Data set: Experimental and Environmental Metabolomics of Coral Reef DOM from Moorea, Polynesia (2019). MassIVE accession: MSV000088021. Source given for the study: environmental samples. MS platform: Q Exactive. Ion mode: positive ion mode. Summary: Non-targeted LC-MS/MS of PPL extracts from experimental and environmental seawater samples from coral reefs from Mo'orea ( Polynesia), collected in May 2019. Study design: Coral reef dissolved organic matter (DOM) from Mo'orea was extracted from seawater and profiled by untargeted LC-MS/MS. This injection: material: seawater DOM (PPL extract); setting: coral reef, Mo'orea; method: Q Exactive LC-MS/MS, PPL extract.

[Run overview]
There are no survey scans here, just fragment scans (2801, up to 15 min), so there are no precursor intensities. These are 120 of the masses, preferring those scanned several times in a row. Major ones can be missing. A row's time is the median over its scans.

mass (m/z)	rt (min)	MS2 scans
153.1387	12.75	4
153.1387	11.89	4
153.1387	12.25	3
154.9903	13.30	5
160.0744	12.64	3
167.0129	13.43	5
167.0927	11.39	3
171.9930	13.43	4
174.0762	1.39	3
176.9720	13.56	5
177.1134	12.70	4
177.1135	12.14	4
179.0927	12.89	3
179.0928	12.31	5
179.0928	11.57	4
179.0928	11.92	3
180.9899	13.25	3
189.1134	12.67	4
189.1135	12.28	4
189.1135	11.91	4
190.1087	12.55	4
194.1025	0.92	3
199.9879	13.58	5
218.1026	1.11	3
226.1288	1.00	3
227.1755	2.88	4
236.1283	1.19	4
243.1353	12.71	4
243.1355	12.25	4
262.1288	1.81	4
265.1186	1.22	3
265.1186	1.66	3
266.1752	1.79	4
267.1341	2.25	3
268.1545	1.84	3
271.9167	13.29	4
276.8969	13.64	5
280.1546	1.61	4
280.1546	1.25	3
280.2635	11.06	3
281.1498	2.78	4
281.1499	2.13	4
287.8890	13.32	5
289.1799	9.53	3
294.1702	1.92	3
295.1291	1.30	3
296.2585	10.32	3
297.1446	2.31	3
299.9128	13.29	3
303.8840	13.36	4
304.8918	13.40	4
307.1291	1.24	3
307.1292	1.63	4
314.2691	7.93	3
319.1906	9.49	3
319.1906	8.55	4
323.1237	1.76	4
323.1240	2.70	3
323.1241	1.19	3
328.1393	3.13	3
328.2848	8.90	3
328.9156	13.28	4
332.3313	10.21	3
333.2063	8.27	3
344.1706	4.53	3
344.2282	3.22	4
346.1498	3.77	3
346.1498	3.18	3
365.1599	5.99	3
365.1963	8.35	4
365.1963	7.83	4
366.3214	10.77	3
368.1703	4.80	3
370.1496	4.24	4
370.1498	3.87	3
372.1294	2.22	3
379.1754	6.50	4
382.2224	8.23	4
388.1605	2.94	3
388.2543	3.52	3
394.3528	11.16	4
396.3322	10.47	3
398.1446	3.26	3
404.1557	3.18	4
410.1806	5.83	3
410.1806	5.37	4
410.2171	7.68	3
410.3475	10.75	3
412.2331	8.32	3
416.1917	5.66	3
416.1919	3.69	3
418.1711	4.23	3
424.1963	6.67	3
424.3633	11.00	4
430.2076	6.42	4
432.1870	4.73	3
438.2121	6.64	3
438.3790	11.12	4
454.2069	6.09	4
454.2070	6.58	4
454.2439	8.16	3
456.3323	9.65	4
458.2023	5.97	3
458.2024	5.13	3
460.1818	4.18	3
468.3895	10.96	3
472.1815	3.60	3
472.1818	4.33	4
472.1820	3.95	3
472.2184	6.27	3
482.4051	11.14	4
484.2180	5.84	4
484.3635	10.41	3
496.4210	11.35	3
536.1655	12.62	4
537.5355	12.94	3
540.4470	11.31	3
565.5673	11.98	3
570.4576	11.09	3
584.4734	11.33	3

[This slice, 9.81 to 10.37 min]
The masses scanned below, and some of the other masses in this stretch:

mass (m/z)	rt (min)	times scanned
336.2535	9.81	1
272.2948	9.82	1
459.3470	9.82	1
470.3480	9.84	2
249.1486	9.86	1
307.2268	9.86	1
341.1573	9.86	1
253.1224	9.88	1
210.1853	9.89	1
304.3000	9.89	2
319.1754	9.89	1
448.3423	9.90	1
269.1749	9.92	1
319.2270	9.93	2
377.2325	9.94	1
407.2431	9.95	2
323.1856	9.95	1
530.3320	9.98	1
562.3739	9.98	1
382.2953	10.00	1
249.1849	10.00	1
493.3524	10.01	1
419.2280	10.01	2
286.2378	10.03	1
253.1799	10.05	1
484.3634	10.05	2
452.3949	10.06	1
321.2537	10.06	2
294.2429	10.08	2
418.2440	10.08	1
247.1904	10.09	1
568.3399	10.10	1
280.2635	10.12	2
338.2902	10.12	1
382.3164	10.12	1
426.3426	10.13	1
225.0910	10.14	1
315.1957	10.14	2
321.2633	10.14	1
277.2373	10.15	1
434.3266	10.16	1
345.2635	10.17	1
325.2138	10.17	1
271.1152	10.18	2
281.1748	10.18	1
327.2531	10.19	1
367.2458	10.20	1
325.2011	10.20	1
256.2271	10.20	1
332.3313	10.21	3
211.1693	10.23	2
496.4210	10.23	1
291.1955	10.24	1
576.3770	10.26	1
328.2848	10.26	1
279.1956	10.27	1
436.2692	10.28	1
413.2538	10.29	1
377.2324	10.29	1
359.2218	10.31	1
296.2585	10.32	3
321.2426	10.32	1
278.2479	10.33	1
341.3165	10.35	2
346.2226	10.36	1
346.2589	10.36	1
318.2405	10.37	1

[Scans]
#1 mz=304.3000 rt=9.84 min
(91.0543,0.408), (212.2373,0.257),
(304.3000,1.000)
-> Benzododecinium, CCCCCCCCCCCC[N+](C)(C)Cc1ccccc1 or a close isomer (C21H38N, [M]+). Estimated probability 0.97. Likely class: Benzene and substituted derivatives.
Peaks:
- 304.3000: C21H38N+ (precursor)
- 212.2373: C14H30N+ (C7H8 lost)
- 91.0543: C7H7+

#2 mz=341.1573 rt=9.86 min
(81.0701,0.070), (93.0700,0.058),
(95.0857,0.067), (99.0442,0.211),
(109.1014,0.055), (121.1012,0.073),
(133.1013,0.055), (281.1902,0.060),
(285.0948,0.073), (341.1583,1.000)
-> Likely formula C15H26O7 ([M+Na]+, ion C15H26NaO7+). Estimated probability 0.92. Likely class: Carboxylic acids and derivatives. This ion alone may not settle the call.
Peaks:
- 341.1583: C15H26NaO7+ (precursor)
- 285.0948: C11H18NaO7+ (C4H8 lost)
- 133.1013: C10H13+
- 121.1012: C9H13+
- 109.1014: C8H13+
- 99.0442: C5H7O2+
- 95.0857: C7H11+
- 93.0700: C7H9+
- 81.0701: C6H9+

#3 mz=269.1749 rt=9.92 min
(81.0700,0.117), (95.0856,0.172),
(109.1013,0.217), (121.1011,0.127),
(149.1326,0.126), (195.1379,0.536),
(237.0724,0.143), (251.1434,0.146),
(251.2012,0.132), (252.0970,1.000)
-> Likely formula C15H24O4 ([M+H]+, ion C15H25O4+).

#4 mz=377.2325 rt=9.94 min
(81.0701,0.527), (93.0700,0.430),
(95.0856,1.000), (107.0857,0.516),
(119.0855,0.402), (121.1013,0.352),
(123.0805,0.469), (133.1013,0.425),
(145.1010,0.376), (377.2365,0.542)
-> Level 3: related to the [M+H]+ ion of Medrysone, CC(=O)C1CCC2C3CC(C)C4=CC(=O)CCC4(C)C3C(O)CC12C, with +O2 (+31.9898 Da). 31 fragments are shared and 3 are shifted. So [M+H]+ of C22H32O5. The scaffold is a hypothesis.
Peaks:
- 377.2365: C22H33O5+ (precursor)
- 145.1010: C11H13+
- 133.1013: C10H13+
- 123.0805: C8H11O+
- 121.1013: C9H13+
- 119.0855: C9H11+
- 107.0857: C8H11+
- 95.0856: C7H11+
- 93.0700: C7H9+
- 81.0701: C6H9+

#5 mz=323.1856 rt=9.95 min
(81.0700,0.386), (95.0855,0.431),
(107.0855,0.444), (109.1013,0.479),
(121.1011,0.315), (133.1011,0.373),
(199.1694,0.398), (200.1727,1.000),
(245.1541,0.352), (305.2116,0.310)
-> Composition C18H27O5+; not identified further. A better scan would help confirm this. Estimated probability 0.92.
Peaks:
- 245.1541: C16H21O2+ (C2H6O3 lost)
- 199.1694: C12H23O2+ (C6H4O3 lost)
- 133.1011: C10H13+ (C8H14O5 lost)
- 121.1011: C9H13+
- 109.1013: C8H13+
- 107.0855: C8H11+
- 95.0855: C7H11+
- 81.0700: C6H9+

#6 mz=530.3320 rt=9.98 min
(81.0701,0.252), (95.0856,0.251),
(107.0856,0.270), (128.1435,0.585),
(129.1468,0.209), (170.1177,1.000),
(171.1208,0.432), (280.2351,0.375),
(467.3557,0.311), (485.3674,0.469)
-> Composition C27H48NO9+; not identified further. A better scan would help confirm this. Estimated probability 0.94.
Peaks:
- 170.1177: C9H16NO2+
- 107.0856: C8H11+
- 95.0856: C7H11+
- 81.0701: C6H9+

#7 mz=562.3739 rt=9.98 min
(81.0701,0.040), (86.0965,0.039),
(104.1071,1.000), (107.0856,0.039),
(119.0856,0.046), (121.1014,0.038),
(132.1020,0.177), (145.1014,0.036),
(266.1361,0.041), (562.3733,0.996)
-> [M+H]+ of C32H51NO7; a weak lead is LDGCC 22:6, CCC=CCC=CCC=CCC=CCC=CCC=CCCC(=O)OCC(O)COC(OCC[N+](C)(C)C)C(=O)[O-] or something close to it. Estimated probability 0.64.
Peaks:
- 562.3733: C32H52NO7+ (precursor)
- 132.1020: C6H14NO2+
- 119.0856: C9H11+
- 104.1071: C5H14NO+

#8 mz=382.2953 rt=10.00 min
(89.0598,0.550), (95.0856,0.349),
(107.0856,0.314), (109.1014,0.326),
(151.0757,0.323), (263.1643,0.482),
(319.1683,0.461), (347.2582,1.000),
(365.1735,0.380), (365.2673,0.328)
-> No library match. No confident formula. Losses from the precursor: H2O + NH3 to 347.2582. Fragments with one fitting formula: 151.0757 C9H11O2+, 109.1014 C8H13+, 107.0856 C8H11+, 95.0856 C7H11+, 89.0598 C4H9O2+.

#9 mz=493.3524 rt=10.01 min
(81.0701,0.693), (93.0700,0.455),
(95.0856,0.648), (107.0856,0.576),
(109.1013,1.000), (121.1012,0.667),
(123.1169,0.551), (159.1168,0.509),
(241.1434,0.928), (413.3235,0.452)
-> Composition C29H49O6+; not identified further. Estimated probability 1.00.
Peaks:
- 241.1434: C13H21O4+
- 159.1168: C12H15+
- 123.1169: C9H15+
- 121.1012: C9H13+
- 109.1013: C8H13+
- 107.0856: C8H11+
- 95.0856: C7H11+
- 93.0700: C7H9+
- 81.0701: C6H9+

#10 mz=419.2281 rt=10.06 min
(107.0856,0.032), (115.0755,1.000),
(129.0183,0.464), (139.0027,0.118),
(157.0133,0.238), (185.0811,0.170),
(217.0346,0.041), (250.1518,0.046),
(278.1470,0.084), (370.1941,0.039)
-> [M+H]+ of C20H34O9; a weak lead is CCCCOC(=O)COC(=O)CC(O)(CC(=O)OCCCC)C(=O)OCCCC or something close to it. Estimated probability 0.51. Likely class: Carboxylic acids and derivatives.
Peaks:
- 217.0346: C8H9O7+
- 185.0811: C9H13O4+
- 157.0133: C6H5O5+
- 129.0183: C5H5O4+
- 115.0755: C6H11O2+

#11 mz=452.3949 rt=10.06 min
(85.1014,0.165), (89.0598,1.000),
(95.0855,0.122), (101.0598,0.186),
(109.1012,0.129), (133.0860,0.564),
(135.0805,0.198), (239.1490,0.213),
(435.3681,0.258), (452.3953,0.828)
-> Ion formula probably C24H54NO6+. Estimated probability 0.57.
Peaks:
- 452.3953: C24H54NO6+ (precursor)
- 435.3681: C24H51O6+ (NH3 lost)
- 239.1490: C10H23O6+
- 135.0805: C9H11O+
- 109.1012: C8H13+
- 101.0598: C5H9O2+
- 95.0855: C7H11+
- 85.1014: C6H13+
Candidates for C24H50O6 [M+NH4]+, with the chance of each:
- CCCCCCCCCCCCCCOCCOCCOCCOCCOCCO (29%)
- none of these (71%)

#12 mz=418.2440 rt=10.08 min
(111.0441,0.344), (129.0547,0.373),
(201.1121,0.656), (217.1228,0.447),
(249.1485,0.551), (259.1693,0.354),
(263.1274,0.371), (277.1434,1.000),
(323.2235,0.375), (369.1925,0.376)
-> Composition C20H36NO8+; not identified further. A better scan would help confirm this. Estimated probability 0.96.
Peaks:
- 259.1693: C17H23O2+
- 217.1228: C14H17O2+
- 201.1121: C10H17O4+
- 129.0547: C6H9O3+
- 111.0441: C6H7O2+

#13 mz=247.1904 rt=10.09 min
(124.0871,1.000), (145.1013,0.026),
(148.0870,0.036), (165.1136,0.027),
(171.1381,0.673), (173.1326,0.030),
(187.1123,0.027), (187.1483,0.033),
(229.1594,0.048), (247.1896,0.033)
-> Likely formula C13H26O4 ([M+H]+, ion C13H27O4+).

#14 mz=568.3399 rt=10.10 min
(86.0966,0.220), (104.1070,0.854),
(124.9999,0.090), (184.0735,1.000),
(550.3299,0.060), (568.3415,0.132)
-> Lipid: LPC 22:6 (C30H50NO7P, [M+H]+).
Peaks:
- 568.3415: C30H51NO7P+ (precursor)
- 550.3299: C30H49NO6P+ (H2O lost)
- 184.0735: C5H15NO4P+
- 124.9999: C2H6O4P+
- 104.1070: C5H14NO+
- 86.0966: C5H12N+

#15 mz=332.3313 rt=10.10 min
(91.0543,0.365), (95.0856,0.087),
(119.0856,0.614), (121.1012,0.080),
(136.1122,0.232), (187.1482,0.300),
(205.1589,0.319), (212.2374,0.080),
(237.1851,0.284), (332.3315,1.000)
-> Ion formula probably C23H42N+. Estimated probability 0.81.
Peaks:
- 332.3315: C23H42N+ (precursor)
- 212.2374: C14H30N+ (C9H12 lost)
- 136.1122: C9H14N+ (C14H28 lost)
- 121.1012: C9H13+
- 119.0856: C9H11+
- 95.0856: C7H11+
- 91.0543: C7H7+

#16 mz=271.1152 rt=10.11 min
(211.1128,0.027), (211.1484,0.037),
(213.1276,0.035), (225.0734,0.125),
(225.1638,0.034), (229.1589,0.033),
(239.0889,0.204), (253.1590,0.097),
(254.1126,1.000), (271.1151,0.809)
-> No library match. Ranked ion formulas (unconfirmed): C17H19OS+, score 0.70. If C17H19OS+: fragment formulas: 239.0889 C16H15S+, 225.0734 C15H13S+. Losses from the precursor: CH4O to 239.0889, C2H6O to 225.0734.

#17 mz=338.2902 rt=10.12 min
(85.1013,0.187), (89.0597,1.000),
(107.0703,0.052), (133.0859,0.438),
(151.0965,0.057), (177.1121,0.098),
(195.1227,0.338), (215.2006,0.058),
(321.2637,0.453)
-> Likely formula C17H36O5 ([M+NH4]+, ion C17H40NO5+). Estimated probability 1.00. Likely class: Organooxygen compounds.
Peaks:
- 321.2637: C17H37O5+ (NH3 lost)
- 195.1227: C8H19O5+ (C9H21N lost)
- 151.0965: C6H15O4+ (C11H25NO lost)
- 107.0703: C4H11O3+
- 85.1013: C6H13+
Candidates for C17H36O5 [M+NH4]+, with the chance of each:
- 2-[2-[2-(2-nonoxyethoxy)ethoxy]ethoxy]ethanol, CCCCCCCCCOCCOCCOCCOCCO (34%)
- 2-[2-[2-[2-(7-methyloctoxy)ethoxy]ethoxy]ethoxy]ethanol, CC(C)CCCCCCOCCOCCOCCOCCO (6%)
- none of these (60%)

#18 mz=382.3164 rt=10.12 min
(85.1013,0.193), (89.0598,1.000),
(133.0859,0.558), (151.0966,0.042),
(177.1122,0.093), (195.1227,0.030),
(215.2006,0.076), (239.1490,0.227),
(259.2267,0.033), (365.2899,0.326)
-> Likely formula C19H40O6 ([M+NH4]+, ion C19H44NO6+). Estimated probability 1.00. Likely class: Organooxygen compounds.
Peaks:
- 365.2899: C19H41O6+ (NH3 lost)
- 239.1490: C10H23O6+ (C9H21N lost)
- 177.1122: C8H17O4+
- 151.0966: C6H15O4+
- 133.0859: C6H13O3+
- 89.0598: C4H9O2+
- 85.1013: C6H13+

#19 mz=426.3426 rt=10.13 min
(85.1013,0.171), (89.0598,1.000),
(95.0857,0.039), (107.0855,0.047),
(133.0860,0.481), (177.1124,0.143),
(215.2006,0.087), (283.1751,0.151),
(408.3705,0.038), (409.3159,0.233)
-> Likely formula C21H44O7 ([M+NH4]+, ion C21H48NO7+). Estimated probability 0.98. Likely class: Organooxygen compounds.
Peaks:
- 409.3159: C21H45O7+ (NH3 lost)
- 283.1751: C12H27O7+ (C9H21N lost)
- 215.2006: C13H27O2+
- 177.1124: C8H17O4+
- 133.0860: C6H13O3+
- 107.0855: C8H11+
- 89.0598: C4H9O2+
- 85.1013: C6H13+
Candidates for C21H44O7 [M+NH4]+, with the chance of each:
- CCCCCCCCCOCCOCCOCCOCCOCCOCCO (49%)
- none of these (51%)

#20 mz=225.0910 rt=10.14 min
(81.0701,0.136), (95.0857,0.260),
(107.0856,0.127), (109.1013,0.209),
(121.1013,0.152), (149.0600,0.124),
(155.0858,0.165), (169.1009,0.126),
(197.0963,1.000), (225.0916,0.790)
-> Composition C15H13O2+; not identified further.

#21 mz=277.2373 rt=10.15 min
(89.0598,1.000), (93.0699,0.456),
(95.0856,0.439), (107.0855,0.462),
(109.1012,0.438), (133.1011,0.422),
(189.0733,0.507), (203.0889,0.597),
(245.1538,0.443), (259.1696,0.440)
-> Ion formula probably C15H33O4+.

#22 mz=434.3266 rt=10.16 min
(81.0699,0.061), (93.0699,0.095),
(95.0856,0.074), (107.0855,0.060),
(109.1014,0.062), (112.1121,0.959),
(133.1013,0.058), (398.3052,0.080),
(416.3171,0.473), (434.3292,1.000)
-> Composition C26H44NO4+; not identified further. Estimated probability 1.00.
Peaks:
- 434.3292: C26H44NO4+ (precursor)
- 416.3171: C26H42NO3+ (H2O lost)
- 398.3052: C26H40NO2+ (2 H2O lost)
- 133.1013: C10H13+
- 112.1121: C7H14N+
- 109.1014: C8H13+
- 107.0855: C8H11+
- 95.0856: C7H11+
- 93.0699: C7H9+
- 81.0699: C6H9+

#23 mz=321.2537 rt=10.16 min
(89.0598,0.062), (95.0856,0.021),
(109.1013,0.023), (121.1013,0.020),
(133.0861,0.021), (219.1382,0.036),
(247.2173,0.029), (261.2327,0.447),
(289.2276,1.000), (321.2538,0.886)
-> Likely formula C19H32N2O2 ([M+H]+, ion C19H33N2O2+). Estimated probability 0.95.
Peaks:
- 321.2538: C19H33N2O2+ (precursor)
- 289.2276: C18H29N2O+ (CH4O lost)
- 261.2327: C17H29N2+ (C2H4O2 lost)

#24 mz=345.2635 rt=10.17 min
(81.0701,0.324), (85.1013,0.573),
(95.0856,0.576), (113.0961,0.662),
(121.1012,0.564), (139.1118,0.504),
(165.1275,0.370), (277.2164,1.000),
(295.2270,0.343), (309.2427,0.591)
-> A weak lead: FA 18:1;O3 methyl ester, C19H36O5, [M+H]+. Estimated probability 0.54.
Peaks:
- 309.2427: C19H33O3+ (2 H2O lost)
- 295.2270: C18H31O3+
- 277.2164: C18H29O2+
- 165.1275: C11H17O+
- 139.1118: C9H15O+
- 121.1012: C9H13+
- 113.0961: C7H13O+
- 95.0856: C7H11+
- 85.1013: C6H13+
- 81.0701: C6H9+

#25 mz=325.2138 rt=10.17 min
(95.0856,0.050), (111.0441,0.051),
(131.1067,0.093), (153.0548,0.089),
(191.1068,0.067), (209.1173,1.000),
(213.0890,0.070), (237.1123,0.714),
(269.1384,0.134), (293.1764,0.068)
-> Ion formula probably C15H34O5P+. A better scan would help confirm this. Much of the strong signal is not assigned to this ion.

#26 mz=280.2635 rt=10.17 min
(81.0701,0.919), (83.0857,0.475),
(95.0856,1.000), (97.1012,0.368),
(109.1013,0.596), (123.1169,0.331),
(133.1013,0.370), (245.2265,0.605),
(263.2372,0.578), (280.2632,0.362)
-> Composition C18H34NO+; not identified further. Estimated probability 0.99. Likely class: Fatty Acyls.
Peaks:
- 280.2632: C18H34NO+ (precursor)
- 263.2372: C18H31O+ (NH3 lost)
- 245.2265: C18H29+ (H2O + NH3 lost)
- 133.1013: C10H13+
- 123.1169: C9H15+ (C9H19NO lost)
- 109.1013: C8H13+ (C10H21NO lost)
- 97.1012: C7H13+ (C11H21NO lost)
- 95.0856: C7H11+ (C11H23NO lost)
- 83.0857: C6H11+ (C12H23NO lost)
- 81.0701: C6H9+ (C12H25NO lost)

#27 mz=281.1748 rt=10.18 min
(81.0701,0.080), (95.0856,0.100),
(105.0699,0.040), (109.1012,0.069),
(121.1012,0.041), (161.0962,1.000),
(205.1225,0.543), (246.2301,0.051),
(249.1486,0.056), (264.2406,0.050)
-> Likely formula C16H24O4 ([M+H]+, ion C16H25O4+). Estimated probability 0.97.
Peaks:
- 249.1486: C15H21O3+ (CH4O lost)
- 205.1225: C13H17O2+ (C3H8O2 lost)
- 161.0962: C11H13O+ (C5H12O3 lost)
- 121.1012: C9H13+ (C7H12O4 lost)
- 109.1012: C8H13+ (C8H12O4 lost)
- 105.0699: C8H9+ (C8H16O4 lost)
- 95.0856: C7H11+ (C9H14O4 lost)
- 81.0701: C6H9+
Candidates for C16H24O4 [M+H]+, with the chance of each:
- COCCOCCOC(=O)c1ccc(C(C)(C)C)cc1 (in silico) (18%)
- none of these (82%)

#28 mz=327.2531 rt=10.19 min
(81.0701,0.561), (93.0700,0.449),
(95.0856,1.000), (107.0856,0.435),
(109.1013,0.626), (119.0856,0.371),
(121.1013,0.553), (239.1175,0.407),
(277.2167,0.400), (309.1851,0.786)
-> Likely formula C19H34O4 ([M+H]+, ion C19H35O4+). Estimated probability 0.83.
Peaks:
- 277.2167: C18H29O2+
- 121.1013: C9H13+
- 119.0856: C9H11+
- 109.1013: C8H13+
- 107.0856: C8H11+
- 95.0856: C7H11+
- 93.0700: C7H9+
- 81.0701: C6H9+

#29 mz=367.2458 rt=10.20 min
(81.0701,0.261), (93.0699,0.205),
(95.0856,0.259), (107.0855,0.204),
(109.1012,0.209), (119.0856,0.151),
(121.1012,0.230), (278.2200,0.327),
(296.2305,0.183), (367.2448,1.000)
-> Comes out with scan 24, and together they fit one molecule, C19H36O5, as [M+H]+ there and [M+Na]+ here. So this ion is probably C19H36NaO5+.
Peaks:
- 367.2448: C19H36NaO5+ (precursor)
- 121.1012: C9H13+
- 119.0856: C9H11+
- 109.1012: C8H13+
- 107.0855: C8H11+
- 95.0856: C7H11+
- 93.0699: C7H9+
- 81.0701: C6H9+

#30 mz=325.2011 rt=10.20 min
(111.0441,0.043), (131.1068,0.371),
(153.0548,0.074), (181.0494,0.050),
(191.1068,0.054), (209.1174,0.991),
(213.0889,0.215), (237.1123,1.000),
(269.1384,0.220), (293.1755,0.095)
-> Likely formula C18H28O5 ([M+H]+, ion C18H29O5+). Estimated probability 0.90.
Peaks:
- 293.1755: C17H25O4+ (CH4O lost)
- 269.1384: C14H21O5+ (C4H8 lost)
- 237.1123: C13H17O4+ (C5H12O lost)
- 209.1174: C12H17O3+ (C6H12O2 lost)
- 191.1068: C12H15O2+ (C6H14O3 lost)
- 181.0494: C9H9O4+ (C9H20O lost)
- 153.0548: C8H9O3+ (C10H20O2 lost)
- 131.1068: C7H15O2+ (C11H14O3 lost)
- 111.0441: C6H7O2+

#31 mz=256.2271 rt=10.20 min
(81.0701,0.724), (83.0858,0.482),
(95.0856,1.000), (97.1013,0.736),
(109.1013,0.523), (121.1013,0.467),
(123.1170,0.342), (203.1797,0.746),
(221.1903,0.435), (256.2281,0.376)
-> Composition C15H30NO2+; not identified further. Estimated probability 0.99.
Peaks:
- 256.2281: C15H30NO2+ (precursor)
- 221.1903: C15H25O+ (H2O + NH3 lost)
- 203.1797: C15H23+ (2 H2O + NH3 lost)
- 123.1170: C9H15+ (C6H15NO2 lost)
- 121.1013: C9H13+
- 109.1013: C8H13+ (C7H17NO2 lost)
- 97.1013: C7H13+ (C8H17NO2 lost)
- 95.0856: C7H11+ (C8H19NO2 lost)
- 83.0858: C6H11+ (C9H19NO2 lost)
- 81.0701: C6H9+ (C9H21NO2 lost)

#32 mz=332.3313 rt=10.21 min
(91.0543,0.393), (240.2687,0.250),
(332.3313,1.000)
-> Benzyl-dimethyl-tetradecylammonium, CCCCCCCCCCCCCC[N+](C)(C)Cc1ccccc1 or a close isomer (C23H42N, [M]+). Estimated probability 0.97. Likely class: Benzene and substituted derivatives.
Peaks:
- 332.3313: C23H42N+ (precursor)
- 240.2687: C16H34N+ (C7H8 lost)
- 91.0543: C7H7+

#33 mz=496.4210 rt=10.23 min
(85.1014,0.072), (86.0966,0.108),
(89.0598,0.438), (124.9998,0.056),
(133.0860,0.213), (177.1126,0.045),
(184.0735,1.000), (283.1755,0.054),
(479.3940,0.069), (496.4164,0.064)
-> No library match. No confident formula. Fragments with one fitting formula: 133.0860 C6H13O3+, 89.0598 C4H9O2+, 86.0966 C5H12N+, 85.1014 C6H13+.

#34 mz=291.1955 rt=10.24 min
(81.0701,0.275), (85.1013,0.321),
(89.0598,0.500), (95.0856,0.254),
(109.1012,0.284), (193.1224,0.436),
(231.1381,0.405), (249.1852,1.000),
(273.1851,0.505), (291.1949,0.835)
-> Likely formula C18H26O3 ([M+H]+, ion C18H27O3+). Estimated probability 0.79.
Peaks:
- 291.1949: C18H27O3+ (precursor)
- 273.1851: C18H25O2+ (H2O lost)
- 249.1852: C16H25O2+ (C2H2O lost)
- 231.1381: C15H19O2+ (C3H8O lost)
- 193.1224: C12H17O2+ (C6H10O lost)
- 109.1012: C8H13+ (C10H14O3 lost)
- 95.0856: C7H11+ (C11H16O3 lost)
- 85.1013: C6H13+
- 81.0701: C6H9+

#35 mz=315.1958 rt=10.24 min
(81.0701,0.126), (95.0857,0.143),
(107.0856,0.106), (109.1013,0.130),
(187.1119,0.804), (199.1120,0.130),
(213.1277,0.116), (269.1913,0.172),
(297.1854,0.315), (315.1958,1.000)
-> [M+H]+ of C20H26O3; a weak lead is CC(C)c1ccc2c(c1)C(=O)CC1C(C)(C(=O)O)CCCC21C or something close to it. Estimated probability 0.57. Likely class: Prenol lipids.
Peaks:
- 315.1958: C20H27O3+ (precursor)
- 297.1854: C20H25O2+ (H2O lost)
- 213.1277: C15H17O+ (C5H10O2 lost)
- 199.1120: C14H15O+ (C6H12O2 lost)
- 187.1119: C13H15O+ (C7H12O2 lost)
- 109.1013: C8H13+
- 107.0856: C8H11+
- 95.0857: C7H11+
- 81.0701: C6H9+
Candidates for C20H26O3 [M+H]+, with the chance of each:
- CC(C)c1ccc2c(c1)C(=O)CC1C(C)(C(=O)O)CCCC21C (46%)
- CC(C)c1ccc2c(c1)C(=O)CC1C(C)(OC=O)CCCC21C (8%)
- 12-Oxograndiflorenic acid, C=C1CC23CCC4C(C)(C(=O)O)CCCC4(C)C2=CC(=O)C1C3 (6%)
- CC(C)c1ccc2c(c1)CC(=O)C1C(C)(C(=O)O)CCCC21C (5%)
- CC(C)c1ccc2c(c1)C(=O)CC1(C)C(C(=O)O)CCCC21C (4%)
- none of these (31%)

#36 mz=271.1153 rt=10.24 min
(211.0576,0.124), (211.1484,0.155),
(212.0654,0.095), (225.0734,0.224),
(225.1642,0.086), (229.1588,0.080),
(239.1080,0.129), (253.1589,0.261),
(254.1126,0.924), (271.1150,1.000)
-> Ion formula probably C11H20NaO6+. The call may need more than this one scan. Estimated probability 0.69.
Peaks:
- 271.1150: C11H20NaO6+ (precursor)
- 225.0734: C9H14NaO5+ (C2H6O lost)
- 211.0576: C8H12NaO5+ (C3H8O lost)

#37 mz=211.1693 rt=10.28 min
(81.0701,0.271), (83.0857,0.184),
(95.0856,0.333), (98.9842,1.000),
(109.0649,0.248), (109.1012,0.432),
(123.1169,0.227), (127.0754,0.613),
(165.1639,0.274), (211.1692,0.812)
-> Likely formula C13H22O2 ([M+H]+, ion C13H23O2+). Estimated probability 0.95.
Peaks:
- 211.1692: C13H23O2+ (precursor)
- 165.1639: C12H21+ (CH2O2 lost)
- 127.0754: C7H11O2+ (C6H12 lost)
- 123.1169: C9H15+ (C4H8O2 lost)
- 109.1012: C8H13+ (C5H10O2 lost)
- 109.0649: C7H9O+ (C6H14O lost)
- 95.0856: C7H11+ (C6H12O2 lost)
- 83.0857: C6H11+ (C7H12O2 lost)
- 81.0701: C6H9+ (C7H14O2 lost)

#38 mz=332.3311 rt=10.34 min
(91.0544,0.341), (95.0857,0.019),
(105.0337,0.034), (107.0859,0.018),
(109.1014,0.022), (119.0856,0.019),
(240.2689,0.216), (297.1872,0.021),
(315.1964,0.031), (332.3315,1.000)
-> Likely Benzyl-dimethyl-tetradecylammonium, CCCCCCCCCCCCCC[N+](C)(C)Cc1ccccc1 or a close isomer (C23H42N, [M]+). Estimated probability 0.89. Likely class: Benzene and substituted derivatives.
Peaks:
- 332.3315: C23H42N+ (precursor)
- 240.2689: C16H34N+ (C7H8 lost)
- 119.0856: C9H11+
- 109.1014: C8H13+
- 107.0859: C8H11+
- 95.0857: C7H11+
- 91.0544: C7H7+

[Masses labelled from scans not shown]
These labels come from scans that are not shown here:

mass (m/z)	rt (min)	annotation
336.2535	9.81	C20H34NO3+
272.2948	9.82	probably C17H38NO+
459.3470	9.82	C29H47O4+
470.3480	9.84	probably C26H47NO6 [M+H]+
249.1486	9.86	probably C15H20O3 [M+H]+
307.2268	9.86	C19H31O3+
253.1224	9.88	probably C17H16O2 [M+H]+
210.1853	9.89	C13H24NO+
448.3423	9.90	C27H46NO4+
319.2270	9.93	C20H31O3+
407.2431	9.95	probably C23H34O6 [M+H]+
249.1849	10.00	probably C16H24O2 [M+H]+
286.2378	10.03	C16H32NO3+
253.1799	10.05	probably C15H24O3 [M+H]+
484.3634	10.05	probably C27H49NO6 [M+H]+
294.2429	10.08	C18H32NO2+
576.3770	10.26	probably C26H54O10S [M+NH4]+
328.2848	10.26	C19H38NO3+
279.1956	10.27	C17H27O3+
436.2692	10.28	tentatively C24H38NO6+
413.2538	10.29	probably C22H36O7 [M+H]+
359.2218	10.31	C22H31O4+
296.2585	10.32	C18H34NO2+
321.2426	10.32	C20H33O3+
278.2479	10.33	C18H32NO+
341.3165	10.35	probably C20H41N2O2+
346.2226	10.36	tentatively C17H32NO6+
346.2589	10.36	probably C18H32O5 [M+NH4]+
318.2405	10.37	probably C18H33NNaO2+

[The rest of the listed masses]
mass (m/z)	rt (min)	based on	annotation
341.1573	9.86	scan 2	probably C15H26O7 [M+Na]+
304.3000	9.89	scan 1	Benzododecinium or an isomer, C21H38N [M]+, usually a lab contaminant
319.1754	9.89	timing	probably [M+H]+ of the molecule that gives 341.1573 (C15H26O7)
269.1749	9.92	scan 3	probably C15H24O4 [M+H]+
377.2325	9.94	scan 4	probably C22H32O5 [M+H]+
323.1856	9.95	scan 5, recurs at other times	probably C18H27O5+ (perhaps background, or a peak's tail)
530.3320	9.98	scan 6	probably C27H48NO9+
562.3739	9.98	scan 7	tentatively LDGCC 22:6 or an isomer, C32H51NO7 [M+H]+
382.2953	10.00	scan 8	unlabelled
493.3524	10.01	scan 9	C29H49O6+
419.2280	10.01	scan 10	tentatively CCCCOC(=O)COC(=O)CC(O)(CC(=O)OCCCC)C(=O)OCCCC or an isomer, C20H34O9 [M+H]+, usually a lab contaminant
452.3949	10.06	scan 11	tentatively C24H54NO6+
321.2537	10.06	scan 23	probably C19H32N2O2 [M+H]+
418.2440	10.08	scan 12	probably C20H36NO8+
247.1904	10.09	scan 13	probably C13H26O4 [M+H]+
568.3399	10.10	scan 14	LPC 22:6, C30H50NO7P [M+H]+
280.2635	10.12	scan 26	C18H34NO+
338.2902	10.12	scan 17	probably C17H36O5 [M+NH4]+
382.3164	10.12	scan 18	probably C19H40O6 [M+NH4]+
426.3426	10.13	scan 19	probably C21H44O7 [M+NH4]+
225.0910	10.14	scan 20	probably C15H13O2+
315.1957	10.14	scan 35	tentatively CC(C)c1ccc2c(c1)C(=O)CC1C(C)(C(=O)O)CCCC21C or an isomer, C20H26O3 [M+H]+
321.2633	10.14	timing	probably [M+H]+ of the molecule that gives 338.2902 (C17H36O5)
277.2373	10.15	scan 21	tentatively C15H33O4+
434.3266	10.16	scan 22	C26H44NO4+
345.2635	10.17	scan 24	tentatively FA 18:1;O3 methyl ester, C19H36O5 [M+H]+
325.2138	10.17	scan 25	tentatively C15H34O5P+ (the spectrum may be mixed)
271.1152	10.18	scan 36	tentatively C11H20NaO6+
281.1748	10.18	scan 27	probably C16H24O4 [M+H]+
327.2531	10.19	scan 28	probably C19H34O4 [M+H]+
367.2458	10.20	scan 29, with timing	probably [M+Na]+ of the molecule that gives 345.2635 (tentatively FA 18:1;O3 methyl ester)
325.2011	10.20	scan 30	probably C18H28O5 [M+H]+
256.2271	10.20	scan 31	C15H30NO2+
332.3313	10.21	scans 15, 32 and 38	Benzyl-dimethyl-tetradecylammonium or an isomer, C23H42N [M]+, usually a lab contaminant
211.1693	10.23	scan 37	probably C13H22O2 [M+H]+
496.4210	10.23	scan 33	unlabelled
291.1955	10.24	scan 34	probably C18H26O3 [M+H]+
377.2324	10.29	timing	probably [M+H-2H2O]+ of the molecule that gives 413.2538 (C22H36O7)

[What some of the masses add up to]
- At 9.86 min, 2 masses probably come from one molecule, C15H26O7: 341.1573 [M+Na]+ and 319.1754 [M+H]+.
- At 10.12 min, 2 masses probably come from one molecule, C17H36O5: 338.2902 [M+NH4]+ and 321.2633 [M+H]+.
- At 10.17 min, 2 masses probably come from one molecule, tentatively FA 18:1;O3 methyl ester (C19H36O5): 345.2635 [M+H]+ and 367.2458 [M+Na]+.
- At 10.29 min, 2 masses probably come from one molecule, C22H36O7: 413.2538 [M+H]+ and 377.2324 [M+H-2H2O]+.